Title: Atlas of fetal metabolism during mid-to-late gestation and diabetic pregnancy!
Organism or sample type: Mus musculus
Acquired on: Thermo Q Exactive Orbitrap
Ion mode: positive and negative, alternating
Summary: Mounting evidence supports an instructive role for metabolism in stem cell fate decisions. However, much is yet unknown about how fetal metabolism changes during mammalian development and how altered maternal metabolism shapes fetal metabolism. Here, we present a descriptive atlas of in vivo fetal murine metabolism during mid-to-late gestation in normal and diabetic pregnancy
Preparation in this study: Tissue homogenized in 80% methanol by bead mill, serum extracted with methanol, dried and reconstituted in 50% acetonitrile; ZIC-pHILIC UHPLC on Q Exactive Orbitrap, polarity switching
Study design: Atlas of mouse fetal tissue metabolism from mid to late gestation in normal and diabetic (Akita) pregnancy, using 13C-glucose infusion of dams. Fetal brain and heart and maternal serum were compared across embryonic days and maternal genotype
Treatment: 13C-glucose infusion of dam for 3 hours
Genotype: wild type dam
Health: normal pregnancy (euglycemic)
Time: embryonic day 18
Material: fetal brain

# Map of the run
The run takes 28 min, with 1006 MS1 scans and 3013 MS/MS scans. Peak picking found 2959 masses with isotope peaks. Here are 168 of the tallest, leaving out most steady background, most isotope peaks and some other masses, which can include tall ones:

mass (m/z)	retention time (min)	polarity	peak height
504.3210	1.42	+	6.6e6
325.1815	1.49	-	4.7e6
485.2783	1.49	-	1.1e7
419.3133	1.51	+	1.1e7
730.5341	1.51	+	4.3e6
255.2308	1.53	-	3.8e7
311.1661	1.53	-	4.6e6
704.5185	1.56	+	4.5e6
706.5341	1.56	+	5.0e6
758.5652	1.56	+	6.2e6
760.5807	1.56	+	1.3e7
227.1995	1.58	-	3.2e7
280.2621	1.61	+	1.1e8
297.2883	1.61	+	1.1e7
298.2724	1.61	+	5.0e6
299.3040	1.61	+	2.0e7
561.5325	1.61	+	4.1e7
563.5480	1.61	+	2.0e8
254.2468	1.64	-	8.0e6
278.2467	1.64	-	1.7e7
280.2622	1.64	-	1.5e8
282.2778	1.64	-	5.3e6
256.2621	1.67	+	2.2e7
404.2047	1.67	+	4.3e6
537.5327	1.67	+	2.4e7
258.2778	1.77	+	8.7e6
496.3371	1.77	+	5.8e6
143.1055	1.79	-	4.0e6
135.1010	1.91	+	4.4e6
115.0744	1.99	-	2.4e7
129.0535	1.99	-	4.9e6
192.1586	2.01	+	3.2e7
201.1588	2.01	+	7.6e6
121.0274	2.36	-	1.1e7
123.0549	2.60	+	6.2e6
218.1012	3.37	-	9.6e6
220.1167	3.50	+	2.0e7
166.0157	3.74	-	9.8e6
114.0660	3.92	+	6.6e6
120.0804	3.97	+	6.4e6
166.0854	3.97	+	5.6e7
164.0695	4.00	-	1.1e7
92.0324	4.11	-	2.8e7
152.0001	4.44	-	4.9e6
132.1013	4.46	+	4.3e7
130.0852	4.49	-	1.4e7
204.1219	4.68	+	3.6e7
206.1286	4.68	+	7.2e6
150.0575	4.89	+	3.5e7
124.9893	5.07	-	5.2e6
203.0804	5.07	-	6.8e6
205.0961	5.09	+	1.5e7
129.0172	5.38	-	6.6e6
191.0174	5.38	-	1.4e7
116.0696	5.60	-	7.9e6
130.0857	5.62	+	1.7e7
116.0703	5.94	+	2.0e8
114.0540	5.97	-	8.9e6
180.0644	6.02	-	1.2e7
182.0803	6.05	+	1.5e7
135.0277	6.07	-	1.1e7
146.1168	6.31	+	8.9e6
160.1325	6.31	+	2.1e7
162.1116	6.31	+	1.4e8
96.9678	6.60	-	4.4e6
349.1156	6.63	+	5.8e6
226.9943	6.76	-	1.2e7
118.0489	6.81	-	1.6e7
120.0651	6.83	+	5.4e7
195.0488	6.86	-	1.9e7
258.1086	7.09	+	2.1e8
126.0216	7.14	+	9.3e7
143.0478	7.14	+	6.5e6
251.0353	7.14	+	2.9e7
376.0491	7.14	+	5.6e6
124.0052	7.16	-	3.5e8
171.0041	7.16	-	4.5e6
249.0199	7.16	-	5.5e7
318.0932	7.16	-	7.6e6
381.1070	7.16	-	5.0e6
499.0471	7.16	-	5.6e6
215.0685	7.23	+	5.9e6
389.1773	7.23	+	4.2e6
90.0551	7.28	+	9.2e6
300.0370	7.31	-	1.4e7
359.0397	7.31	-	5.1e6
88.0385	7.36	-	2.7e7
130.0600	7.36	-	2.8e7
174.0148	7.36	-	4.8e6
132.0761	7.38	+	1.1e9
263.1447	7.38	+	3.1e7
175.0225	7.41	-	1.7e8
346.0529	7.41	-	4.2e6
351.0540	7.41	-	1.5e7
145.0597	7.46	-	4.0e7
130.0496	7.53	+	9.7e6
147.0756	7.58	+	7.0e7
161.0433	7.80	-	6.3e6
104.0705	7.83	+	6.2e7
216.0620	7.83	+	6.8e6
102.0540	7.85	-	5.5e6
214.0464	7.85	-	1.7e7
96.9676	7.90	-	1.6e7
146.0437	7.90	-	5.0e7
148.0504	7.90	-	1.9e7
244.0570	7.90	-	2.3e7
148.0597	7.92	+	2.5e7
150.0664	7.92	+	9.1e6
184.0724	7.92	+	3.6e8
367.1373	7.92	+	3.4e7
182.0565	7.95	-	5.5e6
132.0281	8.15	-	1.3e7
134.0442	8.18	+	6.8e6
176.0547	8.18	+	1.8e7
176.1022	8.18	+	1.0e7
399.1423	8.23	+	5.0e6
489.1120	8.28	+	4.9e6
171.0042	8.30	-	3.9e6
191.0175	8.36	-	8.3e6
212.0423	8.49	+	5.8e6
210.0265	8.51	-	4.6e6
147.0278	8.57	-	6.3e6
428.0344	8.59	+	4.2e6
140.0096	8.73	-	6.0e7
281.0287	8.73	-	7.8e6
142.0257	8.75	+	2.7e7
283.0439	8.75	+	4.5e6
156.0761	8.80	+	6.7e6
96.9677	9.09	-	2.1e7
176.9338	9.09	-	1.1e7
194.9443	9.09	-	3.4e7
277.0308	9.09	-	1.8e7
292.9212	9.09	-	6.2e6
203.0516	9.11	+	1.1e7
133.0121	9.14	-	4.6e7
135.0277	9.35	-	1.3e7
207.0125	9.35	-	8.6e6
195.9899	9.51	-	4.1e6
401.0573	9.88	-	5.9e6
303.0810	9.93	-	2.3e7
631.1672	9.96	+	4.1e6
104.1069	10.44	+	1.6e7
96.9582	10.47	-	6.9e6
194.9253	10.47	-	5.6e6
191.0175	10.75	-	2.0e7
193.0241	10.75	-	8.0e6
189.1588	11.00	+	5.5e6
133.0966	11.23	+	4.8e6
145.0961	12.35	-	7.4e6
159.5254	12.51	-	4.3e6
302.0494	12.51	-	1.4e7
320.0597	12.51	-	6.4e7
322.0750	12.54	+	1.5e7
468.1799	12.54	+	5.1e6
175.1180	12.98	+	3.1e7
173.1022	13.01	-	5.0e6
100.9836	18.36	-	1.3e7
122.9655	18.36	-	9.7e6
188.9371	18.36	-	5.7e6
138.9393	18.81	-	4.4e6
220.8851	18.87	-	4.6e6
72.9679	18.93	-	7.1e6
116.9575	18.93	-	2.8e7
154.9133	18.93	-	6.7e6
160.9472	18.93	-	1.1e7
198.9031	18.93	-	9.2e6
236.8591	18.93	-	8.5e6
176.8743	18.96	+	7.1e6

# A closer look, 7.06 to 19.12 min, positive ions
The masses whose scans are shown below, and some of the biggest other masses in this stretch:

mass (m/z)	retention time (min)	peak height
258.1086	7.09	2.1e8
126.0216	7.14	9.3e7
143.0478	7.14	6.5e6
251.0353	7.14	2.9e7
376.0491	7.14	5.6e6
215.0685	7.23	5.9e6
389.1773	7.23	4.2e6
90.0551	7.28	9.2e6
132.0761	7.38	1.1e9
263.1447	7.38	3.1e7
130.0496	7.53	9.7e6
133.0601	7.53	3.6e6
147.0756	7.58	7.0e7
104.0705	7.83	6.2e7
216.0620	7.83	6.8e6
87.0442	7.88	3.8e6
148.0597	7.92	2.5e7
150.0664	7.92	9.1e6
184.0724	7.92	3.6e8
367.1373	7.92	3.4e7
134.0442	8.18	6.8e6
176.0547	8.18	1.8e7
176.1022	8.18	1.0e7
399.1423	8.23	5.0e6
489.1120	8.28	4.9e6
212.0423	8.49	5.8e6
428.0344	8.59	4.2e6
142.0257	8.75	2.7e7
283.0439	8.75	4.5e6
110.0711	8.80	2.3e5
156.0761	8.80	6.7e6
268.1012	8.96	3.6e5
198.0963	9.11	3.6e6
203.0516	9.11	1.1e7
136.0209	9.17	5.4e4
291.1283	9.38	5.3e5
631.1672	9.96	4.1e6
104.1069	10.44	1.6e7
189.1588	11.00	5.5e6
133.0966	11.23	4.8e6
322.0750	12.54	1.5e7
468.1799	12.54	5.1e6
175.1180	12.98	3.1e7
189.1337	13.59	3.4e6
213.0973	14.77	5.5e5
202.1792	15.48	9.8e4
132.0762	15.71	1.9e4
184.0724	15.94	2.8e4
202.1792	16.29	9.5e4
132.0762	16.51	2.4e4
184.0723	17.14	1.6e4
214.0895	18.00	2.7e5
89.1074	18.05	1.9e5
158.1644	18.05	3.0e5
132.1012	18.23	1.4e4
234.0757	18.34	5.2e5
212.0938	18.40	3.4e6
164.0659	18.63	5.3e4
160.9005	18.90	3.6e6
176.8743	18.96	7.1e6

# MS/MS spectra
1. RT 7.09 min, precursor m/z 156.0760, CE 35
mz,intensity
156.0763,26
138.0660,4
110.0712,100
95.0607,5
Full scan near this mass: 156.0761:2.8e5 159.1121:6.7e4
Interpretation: Likely histidine, NC(Cc1c[nH]cn1)C(=O)O (C6H9N3O2, [M+H]+). Estimated probability 0.90. Class: Carboxylic acids and derivatives.
Ranked candidates for C6H9N3O2 [M+H]+:
histidine, NC(Cc1c[nH]cn1)C(=O)O 90%
something else 10%
Peak formulas, by exact mass:
95.0607 C5H7N2+ loss of CH3NO2
110.0712 C5H8N3+ histidine immonium
156.0763 C6H10N3O2+ precursor

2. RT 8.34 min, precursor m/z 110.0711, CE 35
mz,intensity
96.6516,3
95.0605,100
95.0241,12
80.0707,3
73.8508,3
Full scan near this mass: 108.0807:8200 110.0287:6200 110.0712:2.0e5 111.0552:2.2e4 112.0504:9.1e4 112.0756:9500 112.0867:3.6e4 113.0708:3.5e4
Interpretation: This mass peaks at the same time as that of scan 1, whose fragments include this mass, so it may be a piece broken off in the ion source. Going by this scan only: Tentative composition C5H8N3+. May be an in-source fragment.

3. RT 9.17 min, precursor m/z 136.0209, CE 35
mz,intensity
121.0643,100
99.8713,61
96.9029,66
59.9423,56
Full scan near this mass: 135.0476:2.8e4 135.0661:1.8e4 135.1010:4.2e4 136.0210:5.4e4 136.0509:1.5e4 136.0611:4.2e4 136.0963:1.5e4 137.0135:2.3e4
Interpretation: Tentative composition C7H6NS+. Some main peaks are unassigned, so the spectrum may be mixed. The spectrum may be mixed.

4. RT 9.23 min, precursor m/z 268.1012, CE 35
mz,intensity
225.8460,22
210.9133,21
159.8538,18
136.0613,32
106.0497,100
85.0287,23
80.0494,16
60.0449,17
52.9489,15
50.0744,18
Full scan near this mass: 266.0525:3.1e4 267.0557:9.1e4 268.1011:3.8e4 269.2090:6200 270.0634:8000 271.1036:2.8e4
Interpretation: Likely formula C9H17NO8 ([M+H]+, ion C9H18NO8+). A better scan would help confirm this. Estimated probability 0.92.
Ranked candidates for C9H17NO8 [M+H]+:
O-(alpha-mannosyl)-serine, NC(COC1OC(CO)C(O)C(O)C1O)C(=O)O 13%
O=C(O)C(CO)NC1OC(CO)C(O)C(O)C1O 13%
something else 74%
Peak formulas, by exact mass:
60.0449 C2H6NO+
80.0494 C5H6N+
85.0287 C4H5O2+
106.0497 C3H8NO3+

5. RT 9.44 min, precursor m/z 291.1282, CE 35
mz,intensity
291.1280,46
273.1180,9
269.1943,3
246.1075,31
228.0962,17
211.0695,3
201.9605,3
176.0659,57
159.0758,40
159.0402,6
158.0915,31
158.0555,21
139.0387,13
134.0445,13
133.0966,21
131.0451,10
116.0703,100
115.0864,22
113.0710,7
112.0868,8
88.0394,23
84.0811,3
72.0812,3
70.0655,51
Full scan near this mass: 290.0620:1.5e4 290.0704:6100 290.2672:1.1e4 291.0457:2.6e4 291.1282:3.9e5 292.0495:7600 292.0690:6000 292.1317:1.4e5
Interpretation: Neutral losses: CH3NO to 246.1075. By mass alone: 159.0758 C6H11N2O3+, 158.0915 C6H12N3O2+, 133.0966 C5H13N2O2+, 116.0703 C5H10NO2+, 115.0864 C5H11N2O+, 113.0710 C5H9N2O+, 112.0868 C5H10N3+, 88.0394 C3H6NO2+, 70.0655 C4H8N+. Commonly read as 70.0655 (proline immonium), though other structures fit. No formula scored well. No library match.

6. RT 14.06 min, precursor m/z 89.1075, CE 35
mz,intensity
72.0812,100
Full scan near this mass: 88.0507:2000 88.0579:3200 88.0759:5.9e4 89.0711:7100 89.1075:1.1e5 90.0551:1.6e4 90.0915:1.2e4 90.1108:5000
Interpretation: Ion formula C4H13N2+; adduct and structure open. Estimated probability 0.99. Class: Organonitrogen compounds.
Ranked candidates for C4H12N2 [M+H]+:
Putrescine, NCCCCN 7%
1,1-Dimethylethylenediamine, CN(C)CCN 5%
N-Ethylethylenediamine, CCNCCN 4%
N'-methylpropane-1,3-diamine, CNCCCN 4%
something else 80%
Peak formulas, by exact mass:
72.0812 C4H10N+ loss of NH3

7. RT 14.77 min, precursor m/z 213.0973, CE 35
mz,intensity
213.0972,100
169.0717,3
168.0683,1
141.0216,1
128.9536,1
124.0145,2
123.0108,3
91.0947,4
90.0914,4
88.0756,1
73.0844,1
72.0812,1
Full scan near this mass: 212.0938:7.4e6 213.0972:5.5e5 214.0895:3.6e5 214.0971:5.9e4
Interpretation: Ion formula C7H18NO4S+; adduct and structure open. Estimated probability 0.98. Class: Organic sulfonic acids and derivatives. The selected precursor is its M+1 isotope peak.

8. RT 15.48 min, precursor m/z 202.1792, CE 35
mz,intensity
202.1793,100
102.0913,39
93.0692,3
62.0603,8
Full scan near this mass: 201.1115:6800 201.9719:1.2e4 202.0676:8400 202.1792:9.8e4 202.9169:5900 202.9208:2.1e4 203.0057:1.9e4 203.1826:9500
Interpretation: Ion formula C11H24NO2+; adduct and structure open. Estimated probability 0.98.
Ranked candidates for C11H23NO2 [M+H]+:
4-Hydroxy-1-(2-hydroxyethyl)-2,2,6,6-tetramethylpiperidine, CC1(C)CC(O)CC(C)(C)N1CCO 26%
something else 74%
Peak formulas, by exact mass:
62.0603 C2H8NO+
93.0692 C7H9+
102.0913 C5H12NO+
202.1793 C11H24NO2+ precursor

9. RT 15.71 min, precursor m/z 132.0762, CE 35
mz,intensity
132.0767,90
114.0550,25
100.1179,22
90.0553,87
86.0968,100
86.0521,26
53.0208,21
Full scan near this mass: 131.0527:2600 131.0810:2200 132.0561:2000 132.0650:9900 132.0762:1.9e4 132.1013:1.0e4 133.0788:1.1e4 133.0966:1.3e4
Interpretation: By mass alone: 90.0553 C3H8NO2+. No formula scored well. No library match. The spectrum may be mixed.

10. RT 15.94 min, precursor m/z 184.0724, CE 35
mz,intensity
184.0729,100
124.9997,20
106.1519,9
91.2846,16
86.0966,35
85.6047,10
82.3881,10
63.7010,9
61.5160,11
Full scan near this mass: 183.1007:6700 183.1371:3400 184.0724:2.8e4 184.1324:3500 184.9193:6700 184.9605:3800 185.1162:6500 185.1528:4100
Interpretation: Ion formula C5H15NO4P+; adduct and structure open.

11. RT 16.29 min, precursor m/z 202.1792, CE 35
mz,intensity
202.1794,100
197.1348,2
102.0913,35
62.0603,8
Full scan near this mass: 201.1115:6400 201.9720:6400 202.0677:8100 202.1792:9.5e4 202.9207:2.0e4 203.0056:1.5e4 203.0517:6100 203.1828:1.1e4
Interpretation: Ion formula C11H24NO2+; adduct and structure open. Estimated probability 0.98.
Ranked candidates for C11H23NO2 [M+H]+:
4-Hydroxy-1-(2-hydroxyethyl)-2,2,6,6-tetramethylpiperidine, CC1(C)CC(O)CC(C)(C)N1CCO 35%
something else 65%
Peak formulas, by exact mass:
62.0603 C2H8NO+
102.0913 C5H12NO+
202.1794 C11H24NO2+ precursor

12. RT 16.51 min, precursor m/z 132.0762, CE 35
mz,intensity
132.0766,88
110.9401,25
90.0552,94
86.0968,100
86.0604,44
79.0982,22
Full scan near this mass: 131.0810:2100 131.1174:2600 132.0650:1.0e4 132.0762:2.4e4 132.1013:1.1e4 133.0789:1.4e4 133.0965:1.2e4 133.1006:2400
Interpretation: By mass alone: 90.0552 C3H8NO2+, 86.0604 C4H8NO+. No formula scored well. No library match.

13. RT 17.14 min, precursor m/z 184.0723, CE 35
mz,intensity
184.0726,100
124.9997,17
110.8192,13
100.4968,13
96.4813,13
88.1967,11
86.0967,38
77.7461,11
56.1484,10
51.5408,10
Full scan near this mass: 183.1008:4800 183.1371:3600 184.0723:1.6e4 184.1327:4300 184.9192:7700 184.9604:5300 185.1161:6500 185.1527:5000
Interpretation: Ion formula C5H15NO4P+; adduct and structure open.

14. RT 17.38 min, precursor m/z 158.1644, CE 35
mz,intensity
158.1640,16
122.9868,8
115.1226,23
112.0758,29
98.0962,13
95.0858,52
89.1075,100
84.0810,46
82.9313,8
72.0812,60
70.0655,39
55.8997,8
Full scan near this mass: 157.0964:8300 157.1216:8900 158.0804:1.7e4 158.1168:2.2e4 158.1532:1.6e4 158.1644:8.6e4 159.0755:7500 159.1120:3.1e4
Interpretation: Likely formula C8H19N3 ([M+H]+, ion C8H20N3+). Estimated probability 0.90. Class: Organonitrogen compounds.
Ranked candidates for C8H19N3 [M+H]+:
NCC=CCNCCCCN (in silico) 20%
something else 80%
Peak formulas, by exact mass:
70.0655 C4H8N+ loss of C4H12N2
72.0812 C4H10N+ loss of C4H10N2
84.0810 C5H10N+ loss of C3H10N2
89.1075 C4H13N2+ loss of C4H7N
98.0962 C6H12N+ loss of C2H8N2
115.1226 C6H15N2+ loss of C2H5N
158.1640 C8H20N3+ precursor

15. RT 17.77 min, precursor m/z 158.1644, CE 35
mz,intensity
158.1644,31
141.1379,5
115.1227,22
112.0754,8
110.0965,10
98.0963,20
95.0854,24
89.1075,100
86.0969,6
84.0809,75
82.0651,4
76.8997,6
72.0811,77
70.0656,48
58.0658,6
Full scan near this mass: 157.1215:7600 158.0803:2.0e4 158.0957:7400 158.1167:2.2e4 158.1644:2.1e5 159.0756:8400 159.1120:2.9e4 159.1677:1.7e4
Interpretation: Likely formula C8H19N3 ([M+H]+, ion C8H20N3+). Estimated probability 0.96. Class: Organonitrogen compounds.
Ranked candidates for C8H19N3 [M+H]+:
NCC=CCNCCCCN (in silico) 15%
CNCCCNCC=CCN (in silico) 3%
something else 82%
Peak formulas, by exact mass:
58.0658 C3H8N+
70.0656 C4H8N+ loss of C4H12N2
72.0811 C4H10N+ loss of C4H10N2
82.0651 C5H8N+
84.0809 C5H10N+ loss of C3H10N2
86.0969 C5H12N+ loss of C3H8N2
89.1075 C4H13N2+ loss of C4H7N
98.0963 C6H12N+ loss of C2H8N2
115.1227 C6H15N2+ loss of C2H5N
141.1379 C8H17N2+ loss of NH3
158.1644 C8H20N3+ precursor

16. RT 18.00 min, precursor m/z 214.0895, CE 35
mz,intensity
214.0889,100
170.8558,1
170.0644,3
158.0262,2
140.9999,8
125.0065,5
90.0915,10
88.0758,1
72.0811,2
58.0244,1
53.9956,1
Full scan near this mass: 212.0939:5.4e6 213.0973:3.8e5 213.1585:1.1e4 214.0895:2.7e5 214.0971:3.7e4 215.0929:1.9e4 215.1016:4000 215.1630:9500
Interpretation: By mass alone: 90.0915 C4H12NO+, 88.0758 C4H10NO+, 72.0811 C4H10N+. No formula scored well. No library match.

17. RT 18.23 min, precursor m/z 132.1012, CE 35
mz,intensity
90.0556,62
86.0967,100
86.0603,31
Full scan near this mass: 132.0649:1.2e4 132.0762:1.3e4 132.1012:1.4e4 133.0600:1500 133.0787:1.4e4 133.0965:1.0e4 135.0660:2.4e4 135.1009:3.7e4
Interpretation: Likely formula C6H13NO2 ([M+H]+, ion C6H14NO2+). Estimated probability 0.97. Class: Carboxylic acids and derivatives.
Ranked candidates for C6H13NO2 [M+H]+:
Leucine, CC(C)CC(N)C(=O)O 27%
Isoleucine, CCC(C)C(N)C(=O)O 6%
something else 67%
Peak formulas, by exact mass:
86.0603 C4H8NO+ loss of C2H6O
86.0967 C5H12N+ loss of CH2O2
90.0556 C3H8NO2+ loss of C3H6

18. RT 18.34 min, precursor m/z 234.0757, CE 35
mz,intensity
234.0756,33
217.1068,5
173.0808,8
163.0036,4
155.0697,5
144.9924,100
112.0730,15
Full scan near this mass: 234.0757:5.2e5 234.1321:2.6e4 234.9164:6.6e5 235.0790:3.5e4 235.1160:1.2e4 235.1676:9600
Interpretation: Tentatively C[N+](C)(CCO)CCCS(=O)(=O)[O-] (C7H17NO4S, [M+Na]+). Estimated probability 0.59. Class: Organic sulfonic acids and derivatives.
Ranked candidates for C7H17NO4S [M+Na]+:
C[N+](C)(CCO)CCCS(=O)(=O)[O-] 59%
something else 41%
Peak formulas, by exact mass:
112.0730 C4H11NNaO+
144.9924 C3H6NaO3S+ loss of C4H11NO
163.0036 C3H8NaO4S+ loss of C4H9N
234.0756 C7H17NNaO4S+ precursor

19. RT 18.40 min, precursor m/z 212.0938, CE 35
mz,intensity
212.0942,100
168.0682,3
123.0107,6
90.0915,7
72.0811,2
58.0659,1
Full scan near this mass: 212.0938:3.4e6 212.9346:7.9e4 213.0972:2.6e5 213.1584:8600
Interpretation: Ion formula C7H18NO4S+; adduct and structure open. Estimated probability 1.00. Class: Organic sulfonic acids and derivatives.
Peak formulas, by exact mass:
58.0659 C3H8N+
72.0811 C4H10N+
90.0915 C4H12NO+
123.0107 C3H7O3S+ loss of C4H11NO
168.0682 C5H14NO3S+ loss of C2H4O
212.0942 C7H18NO4S+ precursor

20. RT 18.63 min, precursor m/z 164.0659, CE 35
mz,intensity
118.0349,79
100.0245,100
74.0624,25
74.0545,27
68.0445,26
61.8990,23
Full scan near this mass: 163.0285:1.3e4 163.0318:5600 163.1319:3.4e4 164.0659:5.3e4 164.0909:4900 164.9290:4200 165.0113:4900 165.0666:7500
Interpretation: Probably not a sample metabolite as such: magnesium adduct ion, MgC6H10N3O+. A better scan would help confirm this. Estimated probability 0.86.

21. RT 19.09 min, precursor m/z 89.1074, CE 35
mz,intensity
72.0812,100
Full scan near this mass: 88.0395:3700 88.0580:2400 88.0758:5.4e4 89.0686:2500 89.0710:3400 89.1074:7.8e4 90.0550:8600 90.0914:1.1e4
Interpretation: Likely Putrescine, NCCCCN (C4H12N2, [M+H]+). Estimated probability 0.90. Class: Organonitrogen compounds.
Ranked candidates for C4H12N2 [M+H]+:
Putrescine, NCCCCN 90%
something else 10%
Peak formulas, by exact mass:
72.0812 C4H10N+ loss of NH3

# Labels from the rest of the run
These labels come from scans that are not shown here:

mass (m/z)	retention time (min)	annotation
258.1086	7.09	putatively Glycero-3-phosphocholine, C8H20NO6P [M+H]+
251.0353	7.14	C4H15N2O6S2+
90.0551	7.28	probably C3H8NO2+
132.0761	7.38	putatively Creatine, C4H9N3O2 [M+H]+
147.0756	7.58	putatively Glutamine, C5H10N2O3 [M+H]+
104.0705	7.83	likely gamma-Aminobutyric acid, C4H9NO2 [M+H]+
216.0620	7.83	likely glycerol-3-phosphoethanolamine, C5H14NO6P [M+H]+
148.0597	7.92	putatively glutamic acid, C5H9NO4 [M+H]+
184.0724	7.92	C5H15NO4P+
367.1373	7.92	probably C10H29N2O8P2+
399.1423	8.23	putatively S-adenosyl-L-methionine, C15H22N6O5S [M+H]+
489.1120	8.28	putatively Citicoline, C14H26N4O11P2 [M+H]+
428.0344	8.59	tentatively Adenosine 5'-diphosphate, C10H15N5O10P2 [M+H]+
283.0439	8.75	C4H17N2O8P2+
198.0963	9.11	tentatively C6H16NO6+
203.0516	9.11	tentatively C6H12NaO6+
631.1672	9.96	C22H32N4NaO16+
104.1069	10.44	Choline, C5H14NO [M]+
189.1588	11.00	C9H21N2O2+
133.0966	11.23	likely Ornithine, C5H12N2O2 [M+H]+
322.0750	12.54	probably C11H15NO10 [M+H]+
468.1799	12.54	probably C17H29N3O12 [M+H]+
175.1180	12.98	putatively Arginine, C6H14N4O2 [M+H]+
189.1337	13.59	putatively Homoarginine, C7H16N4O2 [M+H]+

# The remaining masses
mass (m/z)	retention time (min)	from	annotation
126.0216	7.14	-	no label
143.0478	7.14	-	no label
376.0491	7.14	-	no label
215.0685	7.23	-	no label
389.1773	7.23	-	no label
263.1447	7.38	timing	probably [2M+H]+ of the molecule that gives 132.0761 (putatively Creatine)
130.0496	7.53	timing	probably [M+H-NH3]+ of the molecule that gives 147.0756 (putatively Glutamine)
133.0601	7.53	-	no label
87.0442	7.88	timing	probably [M+H-NH3]+ of the molecule that gives 104.0705 (likely gamma-Aminobutyric acid)
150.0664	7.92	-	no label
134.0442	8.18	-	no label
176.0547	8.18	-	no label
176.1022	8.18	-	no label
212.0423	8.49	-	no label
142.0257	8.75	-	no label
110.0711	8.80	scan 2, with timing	C5H8N3+, probably an in-source fragment of the molecule that gives 156.0761 (likely histidine)
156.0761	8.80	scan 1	likely histidine, C6H9N3O2 [M+H]+
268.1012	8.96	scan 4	probably C9H17NO8 [M+H]+
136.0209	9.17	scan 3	tentatively C7H6NS+ (the spectrum may be mixed)
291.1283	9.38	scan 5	no label
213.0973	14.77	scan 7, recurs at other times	perhaps an isotope peak of C7H18NO4S+ (perhaps background, or a peak's tail)
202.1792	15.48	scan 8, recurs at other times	C11H24NO2+ (perhaps background, or a peak's tail)
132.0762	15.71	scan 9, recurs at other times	no label (perhaps background, or a peak's tail)
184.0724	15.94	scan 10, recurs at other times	probably C5H15NO4P+ (perhaps background, or a peak's tail)
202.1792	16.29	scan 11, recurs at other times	C11H24NO2+ (perhaps background, or a peak's tail)
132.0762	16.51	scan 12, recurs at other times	no label (perhaps background, or a peak's tail)
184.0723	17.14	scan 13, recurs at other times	probably C5H15NO4P+ (perhaps background, or a peak's tail)
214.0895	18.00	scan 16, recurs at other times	no label (perhaps background, or a peak's tail)
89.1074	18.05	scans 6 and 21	likely Putrescine, C4H12N2 [M+H]+
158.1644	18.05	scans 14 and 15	probably C8H19N3 [M+H]+
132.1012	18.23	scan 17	probably C6H13NO2 [M+H]+
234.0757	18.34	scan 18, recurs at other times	tentatively C[N+](C)(CCO)CCCS(=O)(=O)[O-], C7H17NO4S [M+Na]+, usually a lab contaminant (perhaps background, or a peak's tail)
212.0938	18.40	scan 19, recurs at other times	C7H18NO4S+ (perhaps background, or a peak's tail)
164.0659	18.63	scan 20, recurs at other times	probably a magnesium adduct ion (perhaps background, or a peak's tail)
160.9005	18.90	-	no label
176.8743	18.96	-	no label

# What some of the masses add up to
- At 7.38 min, 2 masses probably come from one molecule, putatively Creatine (C4H9N3O2): 132.0761 [M+H]+ and 263.1447 [2M+H]+.
- At 7.58 min, 2 masses probably come from one molecule, putatively Glutamine (C5H10N2O3): 147.0756 [M+H]+ and 130.0496 [M+H-NH3]+.
- At 7.83 min, 2 masses probably come from one molecule, likely gamma-Aminobutyric acid (C4H9NO2): 104.0705 [M+H]+ and 87.0442 [M+H-NH3]+.
- At 8.80 min, 2 masses probably come from one molecule, likely histidine (C6H9N3O2): 156.0761 [M+H]+ and 110.0711 fragment.